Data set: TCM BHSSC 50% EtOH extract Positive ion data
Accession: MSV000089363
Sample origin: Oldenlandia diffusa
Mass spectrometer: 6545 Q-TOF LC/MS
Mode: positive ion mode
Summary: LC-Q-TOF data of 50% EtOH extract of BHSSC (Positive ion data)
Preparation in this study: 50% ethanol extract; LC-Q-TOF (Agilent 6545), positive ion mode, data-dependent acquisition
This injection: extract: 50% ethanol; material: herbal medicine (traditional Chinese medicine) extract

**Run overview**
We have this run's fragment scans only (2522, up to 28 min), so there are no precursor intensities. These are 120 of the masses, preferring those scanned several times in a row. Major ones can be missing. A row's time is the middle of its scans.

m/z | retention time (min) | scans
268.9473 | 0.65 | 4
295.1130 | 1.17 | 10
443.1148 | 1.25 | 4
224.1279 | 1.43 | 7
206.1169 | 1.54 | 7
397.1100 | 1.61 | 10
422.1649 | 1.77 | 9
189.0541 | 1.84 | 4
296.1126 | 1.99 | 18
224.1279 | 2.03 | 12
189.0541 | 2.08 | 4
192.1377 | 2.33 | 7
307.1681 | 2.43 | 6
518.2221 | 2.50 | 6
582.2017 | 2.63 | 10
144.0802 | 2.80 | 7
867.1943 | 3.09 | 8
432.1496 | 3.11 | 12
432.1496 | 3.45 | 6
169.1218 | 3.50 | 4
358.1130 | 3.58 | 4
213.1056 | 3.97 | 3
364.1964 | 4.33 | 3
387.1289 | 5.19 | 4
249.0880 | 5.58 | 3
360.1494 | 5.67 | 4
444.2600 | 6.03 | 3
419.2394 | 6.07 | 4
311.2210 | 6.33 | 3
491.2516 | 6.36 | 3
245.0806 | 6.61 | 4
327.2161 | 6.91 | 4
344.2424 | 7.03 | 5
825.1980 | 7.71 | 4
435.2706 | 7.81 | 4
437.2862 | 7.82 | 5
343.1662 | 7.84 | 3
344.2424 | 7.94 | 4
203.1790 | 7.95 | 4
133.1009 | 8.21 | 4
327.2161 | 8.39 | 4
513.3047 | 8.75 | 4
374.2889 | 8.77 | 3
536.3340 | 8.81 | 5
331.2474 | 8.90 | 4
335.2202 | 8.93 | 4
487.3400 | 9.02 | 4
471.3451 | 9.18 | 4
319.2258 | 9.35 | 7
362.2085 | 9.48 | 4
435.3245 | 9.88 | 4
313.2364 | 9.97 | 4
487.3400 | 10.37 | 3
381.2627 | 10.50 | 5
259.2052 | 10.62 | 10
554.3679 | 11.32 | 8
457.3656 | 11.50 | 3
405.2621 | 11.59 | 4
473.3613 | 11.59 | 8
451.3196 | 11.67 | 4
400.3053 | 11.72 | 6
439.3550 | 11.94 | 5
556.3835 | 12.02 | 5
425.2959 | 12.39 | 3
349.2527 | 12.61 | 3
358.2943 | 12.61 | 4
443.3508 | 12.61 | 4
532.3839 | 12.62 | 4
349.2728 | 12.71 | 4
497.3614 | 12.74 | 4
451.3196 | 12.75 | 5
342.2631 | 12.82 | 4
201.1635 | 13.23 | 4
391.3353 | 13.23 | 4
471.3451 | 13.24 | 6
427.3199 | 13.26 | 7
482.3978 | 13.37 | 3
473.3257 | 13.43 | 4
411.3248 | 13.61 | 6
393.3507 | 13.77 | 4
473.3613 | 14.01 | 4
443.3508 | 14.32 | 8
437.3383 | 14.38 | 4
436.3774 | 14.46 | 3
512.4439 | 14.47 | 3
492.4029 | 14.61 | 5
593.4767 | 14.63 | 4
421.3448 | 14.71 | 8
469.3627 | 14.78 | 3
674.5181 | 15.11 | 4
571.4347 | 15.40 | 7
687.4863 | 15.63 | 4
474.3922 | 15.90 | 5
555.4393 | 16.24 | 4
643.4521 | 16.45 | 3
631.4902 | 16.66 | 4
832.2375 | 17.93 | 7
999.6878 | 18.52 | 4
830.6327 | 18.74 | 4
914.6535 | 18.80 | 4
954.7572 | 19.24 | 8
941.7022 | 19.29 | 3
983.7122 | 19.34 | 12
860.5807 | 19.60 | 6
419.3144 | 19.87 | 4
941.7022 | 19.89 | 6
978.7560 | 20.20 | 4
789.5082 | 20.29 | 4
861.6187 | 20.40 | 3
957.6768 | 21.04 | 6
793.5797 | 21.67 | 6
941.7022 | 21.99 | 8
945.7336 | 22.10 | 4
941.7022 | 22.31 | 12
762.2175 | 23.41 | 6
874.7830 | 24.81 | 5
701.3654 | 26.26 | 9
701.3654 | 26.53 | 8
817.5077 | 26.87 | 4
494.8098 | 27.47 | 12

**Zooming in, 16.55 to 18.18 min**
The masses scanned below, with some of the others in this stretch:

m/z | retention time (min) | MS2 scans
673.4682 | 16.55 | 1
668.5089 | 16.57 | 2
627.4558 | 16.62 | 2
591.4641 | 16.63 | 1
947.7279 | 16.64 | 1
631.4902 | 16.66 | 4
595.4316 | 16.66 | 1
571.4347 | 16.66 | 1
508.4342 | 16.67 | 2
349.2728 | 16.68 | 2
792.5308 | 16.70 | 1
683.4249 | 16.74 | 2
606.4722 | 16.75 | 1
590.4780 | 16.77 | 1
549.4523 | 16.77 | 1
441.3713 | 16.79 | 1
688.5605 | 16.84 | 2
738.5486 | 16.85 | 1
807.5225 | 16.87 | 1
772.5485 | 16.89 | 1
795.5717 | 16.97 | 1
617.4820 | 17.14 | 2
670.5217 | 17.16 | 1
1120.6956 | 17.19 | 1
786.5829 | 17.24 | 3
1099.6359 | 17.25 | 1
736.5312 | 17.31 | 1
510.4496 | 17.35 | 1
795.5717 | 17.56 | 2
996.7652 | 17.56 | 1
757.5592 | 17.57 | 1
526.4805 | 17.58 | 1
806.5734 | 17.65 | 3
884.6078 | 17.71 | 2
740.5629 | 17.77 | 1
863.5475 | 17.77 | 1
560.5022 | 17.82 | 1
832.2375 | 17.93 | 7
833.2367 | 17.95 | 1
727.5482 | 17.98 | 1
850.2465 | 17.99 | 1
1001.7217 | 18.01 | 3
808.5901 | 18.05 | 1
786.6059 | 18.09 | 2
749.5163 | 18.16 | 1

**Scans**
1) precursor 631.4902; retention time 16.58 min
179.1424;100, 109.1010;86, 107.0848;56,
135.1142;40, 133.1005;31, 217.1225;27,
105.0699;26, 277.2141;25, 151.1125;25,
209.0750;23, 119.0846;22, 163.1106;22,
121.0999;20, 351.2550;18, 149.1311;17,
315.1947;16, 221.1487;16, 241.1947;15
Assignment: Tentative composition C39H67O6+.
Peaks:
105.0699 C8H9+
107.0848 C8H11+
109.1010 C8H13+
119.0846 C9H11+
149.1311 C11H17+
151.1125 C10H15O+
163.1106 C11H15O+
179.1424 C12H19O+
217.1225 C14H17O2+
241.1947 C18H25+
277.2141 C18H29O2+
315.1947 C20H27O3+

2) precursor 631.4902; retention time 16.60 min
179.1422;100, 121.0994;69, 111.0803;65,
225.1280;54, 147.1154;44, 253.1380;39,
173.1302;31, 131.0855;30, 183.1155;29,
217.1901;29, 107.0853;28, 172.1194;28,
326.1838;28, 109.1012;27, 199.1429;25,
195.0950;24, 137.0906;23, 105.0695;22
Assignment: Fragments with one fitting formula: 131.0855 C10H11+, 109.1012 C8H13+, 107.0853 C8H11+, 105.0695 C8H9+. Formula candidates: C34H67N2O8+, score 0.19. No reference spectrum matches.

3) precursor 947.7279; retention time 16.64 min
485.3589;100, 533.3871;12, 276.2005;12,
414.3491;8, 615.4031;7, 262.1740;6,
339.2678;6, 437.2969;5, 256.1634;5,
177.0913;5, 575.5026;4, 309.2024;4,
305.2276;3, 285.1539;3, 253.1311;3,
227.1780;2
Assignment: Ion C58H100NaO8+, likely [2M+Na]+ of C29H50O4; structure open. Another ion of the same compound would help confirm this.
Peaks:
177.0913 C11H13O2+
339.2678 C24H35O+

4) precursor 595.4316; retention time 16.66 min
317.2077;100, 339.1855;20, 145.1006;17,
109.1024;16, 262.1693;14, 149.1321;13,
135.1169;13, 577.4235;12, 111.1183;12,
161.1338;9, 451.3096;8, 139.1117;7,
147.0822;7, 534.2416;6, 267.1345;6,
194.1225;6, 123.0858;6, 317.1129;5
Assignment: Fragments with one fitting formula: 149.1321 C11H17+, 145.1006 C11H13+, 135.1169 C10H15+. Formula: undetermined. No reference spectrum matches.

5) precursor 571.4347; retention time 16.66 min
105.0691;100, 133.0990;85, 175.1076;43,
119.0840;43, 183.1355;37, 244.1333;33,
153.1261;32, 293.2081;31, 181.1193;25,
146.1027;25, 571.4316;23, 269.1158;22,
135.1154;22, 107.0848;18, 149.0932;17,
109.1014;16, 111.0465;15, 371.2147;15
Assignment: Tentative composition C36H59O5+. Another ion of the same compound would help confirm this. Some main peaks are unassigned, so the spectrum may be mixed.

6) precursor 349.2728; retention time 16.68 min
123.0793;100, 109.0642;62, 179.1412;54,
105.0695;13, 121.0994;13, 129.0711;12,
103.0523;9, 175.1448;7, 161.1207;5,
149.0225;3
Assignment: Tentative composition C22H37O3+.
Candidates for C22H36O3 [M+H]+, with the chance of each:
28% 12,15-Epoxy-13,14-dimethyleicosa-10,12,14-trienoic acid, CCCCCc1oc(C=CCCCCCCCCC(=O)O)c(C)c1C
3% C=CCC1(C(C)C)CCC(C)(C(O)CC(=O)C(C)=CCCC(=C)C)O1
69% something else
Peaks:
105.0695 C8H9+
109.0642 C7H9O+
123.0793 C8H11O+
179.1412 C12H19O+

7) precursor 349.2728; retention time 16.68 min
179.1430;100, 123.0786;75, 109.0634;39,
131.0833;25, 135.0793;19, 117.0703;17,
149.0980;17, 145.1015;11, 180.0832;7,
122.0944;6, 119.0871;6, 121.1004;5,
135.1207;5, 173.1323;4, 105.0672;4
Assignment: Tentative composition C22H37O3+.
Candidates for C22H36O3 [M+H]+, with the chance of each:
28% 12,15-Epoxy-13,14-dimethyleicosa-10,12,14-trienoic acid, CCCCCc1oc(C=CCCCCCCCCC(=O)O)c(C)c1C
3% C=CCC1(C(C)C)CCC(C)(C(O)CC(=O)C(C)=CCCC(=C)C)O1
69% something else
Peaks:
109.0634 C7H9O+
117.0703 C9H9+
123.0786 C8H11O+
135.0793 C9H11O+
145.1015 C11H13+
173.1323 C13H17+
179.1430 C12H19O+

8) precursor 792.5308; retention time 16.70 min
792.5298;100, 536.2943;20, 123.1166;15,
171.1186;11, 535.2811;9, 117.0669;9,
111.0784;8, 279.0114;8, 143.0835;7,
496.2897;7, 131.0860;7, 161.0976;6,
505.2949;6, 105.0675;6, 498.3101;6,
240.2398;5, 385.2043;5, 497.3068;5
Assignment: Fragments with one fitting formula: 131.0860 C10H11+, 123.1166 C9H15+. Formula: undetermined. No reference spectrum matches.

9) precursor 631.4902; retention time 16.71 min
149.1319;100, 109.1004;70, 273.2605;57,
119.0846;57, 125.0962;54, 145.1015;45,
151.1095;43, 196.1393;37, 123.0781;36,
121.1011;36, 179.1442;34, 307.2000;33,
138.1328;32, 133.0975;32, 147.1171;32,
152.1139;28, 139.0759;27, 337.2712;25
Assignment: Fragments with one fitting formula: 149.1319 C11H17+, 147.1171 C11H15+, 145.1015 C11H13+. Formula: undetermined. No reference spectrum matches.

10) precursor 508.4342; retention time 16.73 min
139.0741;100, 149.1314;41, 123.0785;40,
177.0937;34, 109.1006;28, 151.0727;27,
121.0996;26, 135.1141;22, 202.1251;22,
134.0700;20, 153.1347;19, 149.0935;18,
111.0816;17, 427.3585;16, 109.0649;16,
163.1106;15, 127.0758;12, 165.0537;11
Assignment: Fragments with one fitting formula: 127.0758 C7H11O2+, 109.1006 C8H13+. Formula: undetermined. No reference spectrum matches.

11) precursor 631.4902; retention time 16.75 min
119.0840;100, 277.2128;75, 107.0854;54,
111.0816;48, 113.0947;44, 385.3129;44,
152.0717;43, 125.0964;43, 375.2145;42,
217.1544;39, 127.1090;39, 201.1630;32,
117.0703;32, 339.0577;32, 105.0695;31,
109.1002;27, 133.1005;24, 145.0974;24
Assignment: Tentative composition C39H67O6+.
Peaks:
105.0695 C8H9+
107.0854 C8H11+
109.1002 C8H13+
113.0947 C7H13O+
117.0703 C9H9+
119.0840 C9H11+
125.0964 C8H13O+
201.1630 C15H21+
277.2128 C18H29O2+
375.2145 C22H31O5+

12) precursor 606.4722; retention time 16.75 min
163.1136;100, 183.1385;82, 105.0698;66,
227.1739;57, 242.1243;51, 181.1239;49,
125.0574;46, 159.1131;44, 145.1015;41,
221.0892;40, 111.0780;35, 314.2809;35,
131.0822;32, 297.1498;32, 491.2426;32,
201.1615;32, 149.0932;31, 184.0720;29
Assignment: Fragments with one fitting formula: 145.1015 C11H13+, 105.0698 C8H9+. Formula: undetermined. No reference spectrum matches.

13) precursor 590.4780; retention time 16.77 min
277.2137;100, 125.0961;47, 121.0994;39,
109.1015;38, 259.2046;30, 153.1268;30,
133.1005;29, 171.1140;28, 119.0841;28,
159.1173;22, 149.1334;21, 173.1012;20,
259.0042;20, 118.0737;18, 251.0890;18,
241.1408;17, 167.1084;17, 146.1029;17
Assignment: Tentative composition C36H64NO5+.
Peaks:
109.1015 C8H13+
119.0841 C9H11+
125.0961 C8H13O+
149.1334 C11H17+
153.1268 C10H17O+
159.1173 C12H15+
241.1408 C13H21O4+
251.0890 C13H15O5+
259.2046 C18H27O+
277.2137 C18H29O2+

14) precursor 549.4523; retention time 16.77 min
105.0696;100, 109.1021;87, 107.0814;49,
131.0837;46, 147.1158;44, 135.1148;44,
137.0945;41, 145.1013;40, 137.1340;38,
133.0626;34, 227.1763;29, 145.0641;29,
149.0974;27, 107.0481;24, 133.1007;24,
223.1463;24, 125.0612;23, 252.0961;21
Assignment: Fragments with one fitting formula: 145.1013 C11H13+, 109.1021 C8H13+, 105.0696 C8H9+. Formula: undetermined. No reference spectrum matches.

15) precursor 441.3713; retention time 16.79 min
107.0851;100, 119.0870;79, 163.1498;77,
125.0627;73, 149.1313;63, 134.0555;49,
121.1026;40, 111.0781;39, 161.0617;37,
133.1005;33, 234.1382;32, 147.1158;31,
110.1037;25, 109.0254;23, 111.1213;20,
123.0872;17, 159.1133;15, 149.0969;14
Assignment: Tentative composition C30H49O2+. This spectrum alone may not be enough to confirm it.

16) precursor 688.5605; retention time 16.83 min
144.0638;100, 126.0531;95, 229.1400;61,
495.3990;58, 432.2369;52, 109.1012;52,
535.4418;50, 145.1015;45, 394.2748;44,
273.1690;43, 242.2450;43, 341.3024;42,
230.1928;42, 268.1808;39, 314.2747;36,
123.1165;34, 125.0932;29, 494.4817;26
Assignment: Fragments with one fitting formula: 145.1015 C11H13+, 123.1165 C9H15+, 109.1012 C8H13+. Formula candidates: C41H74N3O5+, score 0.10. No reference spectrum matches.

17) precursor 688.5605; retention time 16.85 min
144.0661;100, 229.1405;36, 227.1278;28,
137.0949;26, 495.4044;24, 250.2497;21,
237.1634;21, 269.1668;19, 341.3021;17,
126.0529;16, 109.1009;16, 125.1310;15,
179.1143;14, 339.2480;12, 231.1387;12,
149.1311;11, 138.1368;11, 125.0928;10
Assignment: Fragments with one fitting formula: 125.1310 C9H17+, 109.1009 C8H13+. Formula: undetermined. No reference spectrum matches.

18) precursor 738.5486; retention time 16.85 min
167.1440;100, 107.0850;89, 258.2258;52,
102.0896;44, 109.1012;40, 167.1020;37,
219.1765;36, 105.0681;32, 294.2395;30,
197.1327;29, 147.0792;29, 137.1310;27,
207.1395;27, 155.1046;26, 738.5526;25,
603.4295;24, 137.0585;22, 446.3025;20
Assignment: Fragments with one fitting formula: 109.1012 C8H13+, 107.0850 C8H11+. Formula: undetermined. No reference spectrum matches.

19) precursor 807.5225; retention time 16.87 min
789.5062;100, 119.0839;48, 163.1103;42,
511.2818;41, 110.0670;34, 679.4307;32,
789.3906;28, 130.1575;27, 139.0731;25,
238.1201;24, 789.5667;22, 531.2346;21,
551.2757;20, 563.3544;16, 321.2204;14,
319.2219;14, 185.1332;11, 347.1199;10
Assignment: Neutral losses: H2O to 789.5062. Fragments with one fitting formula: 130.1575 C8H20N+. Formula: undetermined. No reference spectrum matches.

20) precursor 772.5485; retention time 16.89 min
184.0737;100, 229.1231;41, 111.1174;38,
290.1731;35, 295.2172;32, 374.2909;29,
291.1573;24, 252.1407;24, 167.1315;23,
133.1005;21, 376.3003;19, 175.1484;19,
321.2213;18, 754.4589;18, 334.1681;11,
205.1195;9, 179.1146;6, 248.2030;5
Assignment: Probably PC 34:3;O, C42H78NO9P, as [M+H]+.
Peaks:
111.1174 C8H15+
175.1484 C13H19+
229.1231 C15H17O2+
290.1731 C17H24NO3+
291.1573 C17H23O4+
321.2213 C23H29O+
374.2909 C20H40NO5+
376.3003 C27H38N+

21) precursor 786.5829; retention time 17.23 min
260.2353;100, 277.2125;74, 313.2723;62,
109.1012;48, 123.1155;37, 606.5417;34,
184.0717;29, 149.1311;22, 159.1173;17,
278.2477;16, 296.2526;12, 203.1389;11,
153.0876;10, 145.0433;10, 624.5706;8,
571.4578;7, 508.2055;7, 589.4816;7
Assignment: Fragments with one fitting formula: 159.1173 C12H15+, 109.1012 C8H13+. Formula: undetermined. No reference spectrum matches.

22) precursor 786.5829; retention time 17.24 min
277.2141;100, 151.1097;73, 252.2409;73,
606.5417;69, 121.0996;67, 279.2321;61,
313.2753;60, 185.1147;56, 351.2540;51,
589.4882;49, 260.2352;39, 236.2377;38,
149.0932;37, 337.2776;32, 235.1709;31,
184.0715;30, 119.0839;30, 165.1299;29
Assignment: Formula: undetermined. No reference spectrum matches.

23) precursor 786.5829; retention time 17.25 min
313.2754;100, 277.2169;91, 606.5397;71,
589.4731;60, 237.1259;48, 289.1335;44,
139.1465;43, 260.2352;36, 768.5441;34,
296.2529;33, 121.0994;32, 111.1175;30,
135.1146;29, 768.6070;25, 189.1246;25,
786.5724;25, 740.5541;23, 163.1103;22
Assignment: Fragments with one fitting formula: 139.1465 C10H19+, 111.1175 C8H15+. Formula: undetermined. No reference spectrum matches.

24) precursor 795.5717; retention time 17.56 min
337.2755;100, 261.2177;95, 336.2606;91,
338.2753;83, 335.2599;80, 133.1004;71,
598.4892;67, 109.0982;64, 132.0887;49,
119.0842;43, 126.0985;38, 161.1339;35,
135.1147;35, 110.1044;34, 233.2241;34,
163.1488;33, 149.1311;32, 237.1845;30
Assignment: Fragments with one fitting formula: 163.1488 C12H19+. Formula: undetermined. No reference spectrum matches.

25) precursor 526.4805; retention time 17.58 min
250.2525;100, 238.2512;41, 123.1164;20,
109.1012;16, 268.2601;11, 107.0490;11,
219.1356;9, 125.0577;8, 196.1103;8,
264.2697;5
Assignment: Tentative composition C32H64NO4+.
Peaks:
107.0490 C7H7O+
109.1012 C8H13+
123.1164 C9H15+
219.1356 C14H19O2+
238.2512 C16H32N+
250.2525 C17H32N+
264.2697 C18H34N+
268.2601 C17H34NO+

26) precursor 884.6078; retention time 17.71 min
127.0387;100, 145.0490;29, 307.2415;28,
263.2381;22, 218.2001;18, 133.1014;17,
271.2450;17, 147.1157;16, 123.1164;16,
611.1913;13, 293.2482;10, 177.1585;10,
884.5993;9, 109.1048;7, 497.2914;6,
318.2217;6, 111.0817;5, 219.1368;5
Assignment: Fragments with one fitting formula: 123.1164 C9H15+. Formula: undetermined. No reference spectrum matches.

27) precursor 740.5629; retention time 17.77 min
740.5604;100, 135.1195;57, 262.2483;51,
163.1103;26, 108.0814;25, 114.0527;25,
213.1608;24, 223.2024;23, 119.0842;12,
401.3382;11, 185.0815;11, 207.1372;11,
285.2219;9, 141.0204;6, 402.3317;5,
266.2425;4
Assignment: Composition C40H79NNaO9+; not identified further. Another ion of the same compound would help confirm this.
Peaks:
108.0814 C7H10N+
114.0527 C3H9NNaO2+
119.0842 C9H11+
163.1103 C11H15O+
185.0815 C9H13O4+
207.1372 C13H19O2+
223.2024 C13H28NaO+
262.2483 C16H33NNa+
266.2425 C15H33NNaO+
285.2219 C20H29O+
740.5604 C40H79NNaO9+ (precursor)

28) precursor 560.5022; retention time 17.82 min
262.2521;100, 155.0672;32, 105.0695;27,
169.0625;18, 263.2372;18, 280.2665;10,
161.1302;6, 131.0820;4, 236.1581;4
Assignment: Probably Cer 36:4;O2, C36H65NO3, as [M+H]+.
Peaks:
105.0695 C8H9+
262.2521 C18H32N+
263.2372 C18H31O+

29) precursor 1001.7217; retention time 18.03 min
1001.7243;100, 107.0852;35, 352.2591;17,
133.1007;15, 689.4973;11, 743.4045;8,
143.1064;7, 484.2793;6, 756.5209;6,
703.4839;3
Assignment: Fragments with one fitting formula: 107.0852 C8H11+. Formula: undetermined. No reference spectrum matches.

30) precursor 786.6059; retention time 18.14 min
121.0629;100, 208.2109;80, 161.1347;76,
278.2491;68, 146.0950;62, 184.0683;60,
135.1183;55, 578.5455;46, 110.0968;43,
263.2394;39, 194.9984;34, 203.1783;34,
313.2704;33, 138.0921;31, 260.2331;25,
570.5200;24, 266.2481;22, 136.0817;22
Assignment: Fragments with one fitting formula: 138.0921 C8H12NO+, 110.0968 C7H12N+. Formula: undetermined. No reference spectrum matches.

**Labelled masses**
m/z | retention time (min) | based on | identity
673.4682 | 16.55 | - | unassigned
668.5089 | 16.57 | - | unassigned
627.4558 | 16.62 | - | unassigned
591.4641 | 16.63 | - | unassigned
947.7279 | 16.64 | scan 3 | probably C29H50O4 [2M+Na]+
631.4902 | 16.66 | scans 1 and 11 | tentatively C39H67O6+
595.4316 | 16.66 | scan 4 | unassigned
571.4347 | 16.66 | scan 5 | tentatively C36H59O5+ (the spectrum may be mixed)
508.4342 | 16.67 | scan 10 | unassigned
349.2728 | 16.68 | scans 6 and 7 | tentatively C22H37O3+
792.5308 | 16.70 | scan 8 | unassigned
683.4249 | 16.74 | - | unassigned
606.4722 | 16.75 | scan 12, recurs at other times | unassigned (perhaps background, or a peak's tail)
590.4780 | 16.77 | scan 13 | tentatively C36H64NO5+
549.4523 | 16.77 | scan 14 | unassigned
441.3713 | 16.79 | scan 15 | tentatively C30H49O2+
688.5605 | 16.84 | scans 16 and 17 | unassigned
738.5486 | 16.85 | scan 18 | unassigned
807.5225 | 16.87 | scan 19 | unassigned
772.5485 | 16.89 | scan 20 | likely PC 34:3;O, C42H78NO9P [M+H]+
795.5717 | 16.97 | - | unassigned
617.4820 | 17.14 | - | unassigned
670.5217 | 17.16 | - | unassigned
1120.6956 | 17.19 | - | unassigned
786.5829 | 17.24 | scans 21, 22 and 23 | unassigned
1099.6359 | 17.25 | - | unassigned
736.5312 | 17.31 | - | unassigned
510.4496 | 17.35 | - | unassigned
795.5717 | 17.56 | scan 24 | unassigned
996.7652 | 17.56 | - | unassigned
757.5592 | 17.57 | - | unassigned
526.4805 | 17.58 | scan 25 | tentatively C32H64NO4+
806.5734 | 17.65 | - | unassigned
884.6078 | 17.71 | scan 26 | unassigned
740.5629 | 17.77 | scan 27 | probably C40H79NNaO9+
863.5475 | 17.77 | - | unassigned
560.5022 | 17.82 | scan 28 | likely Cer 36:4;O2, C36H65NO3 [M+H]+
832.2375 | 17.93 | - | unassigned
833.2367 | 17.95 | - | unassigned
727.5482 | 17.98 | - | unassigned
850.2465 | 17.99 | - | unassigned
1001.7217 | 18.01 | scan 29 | unassigned
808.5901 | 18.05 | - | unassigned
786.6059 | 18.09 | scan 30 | unassigned
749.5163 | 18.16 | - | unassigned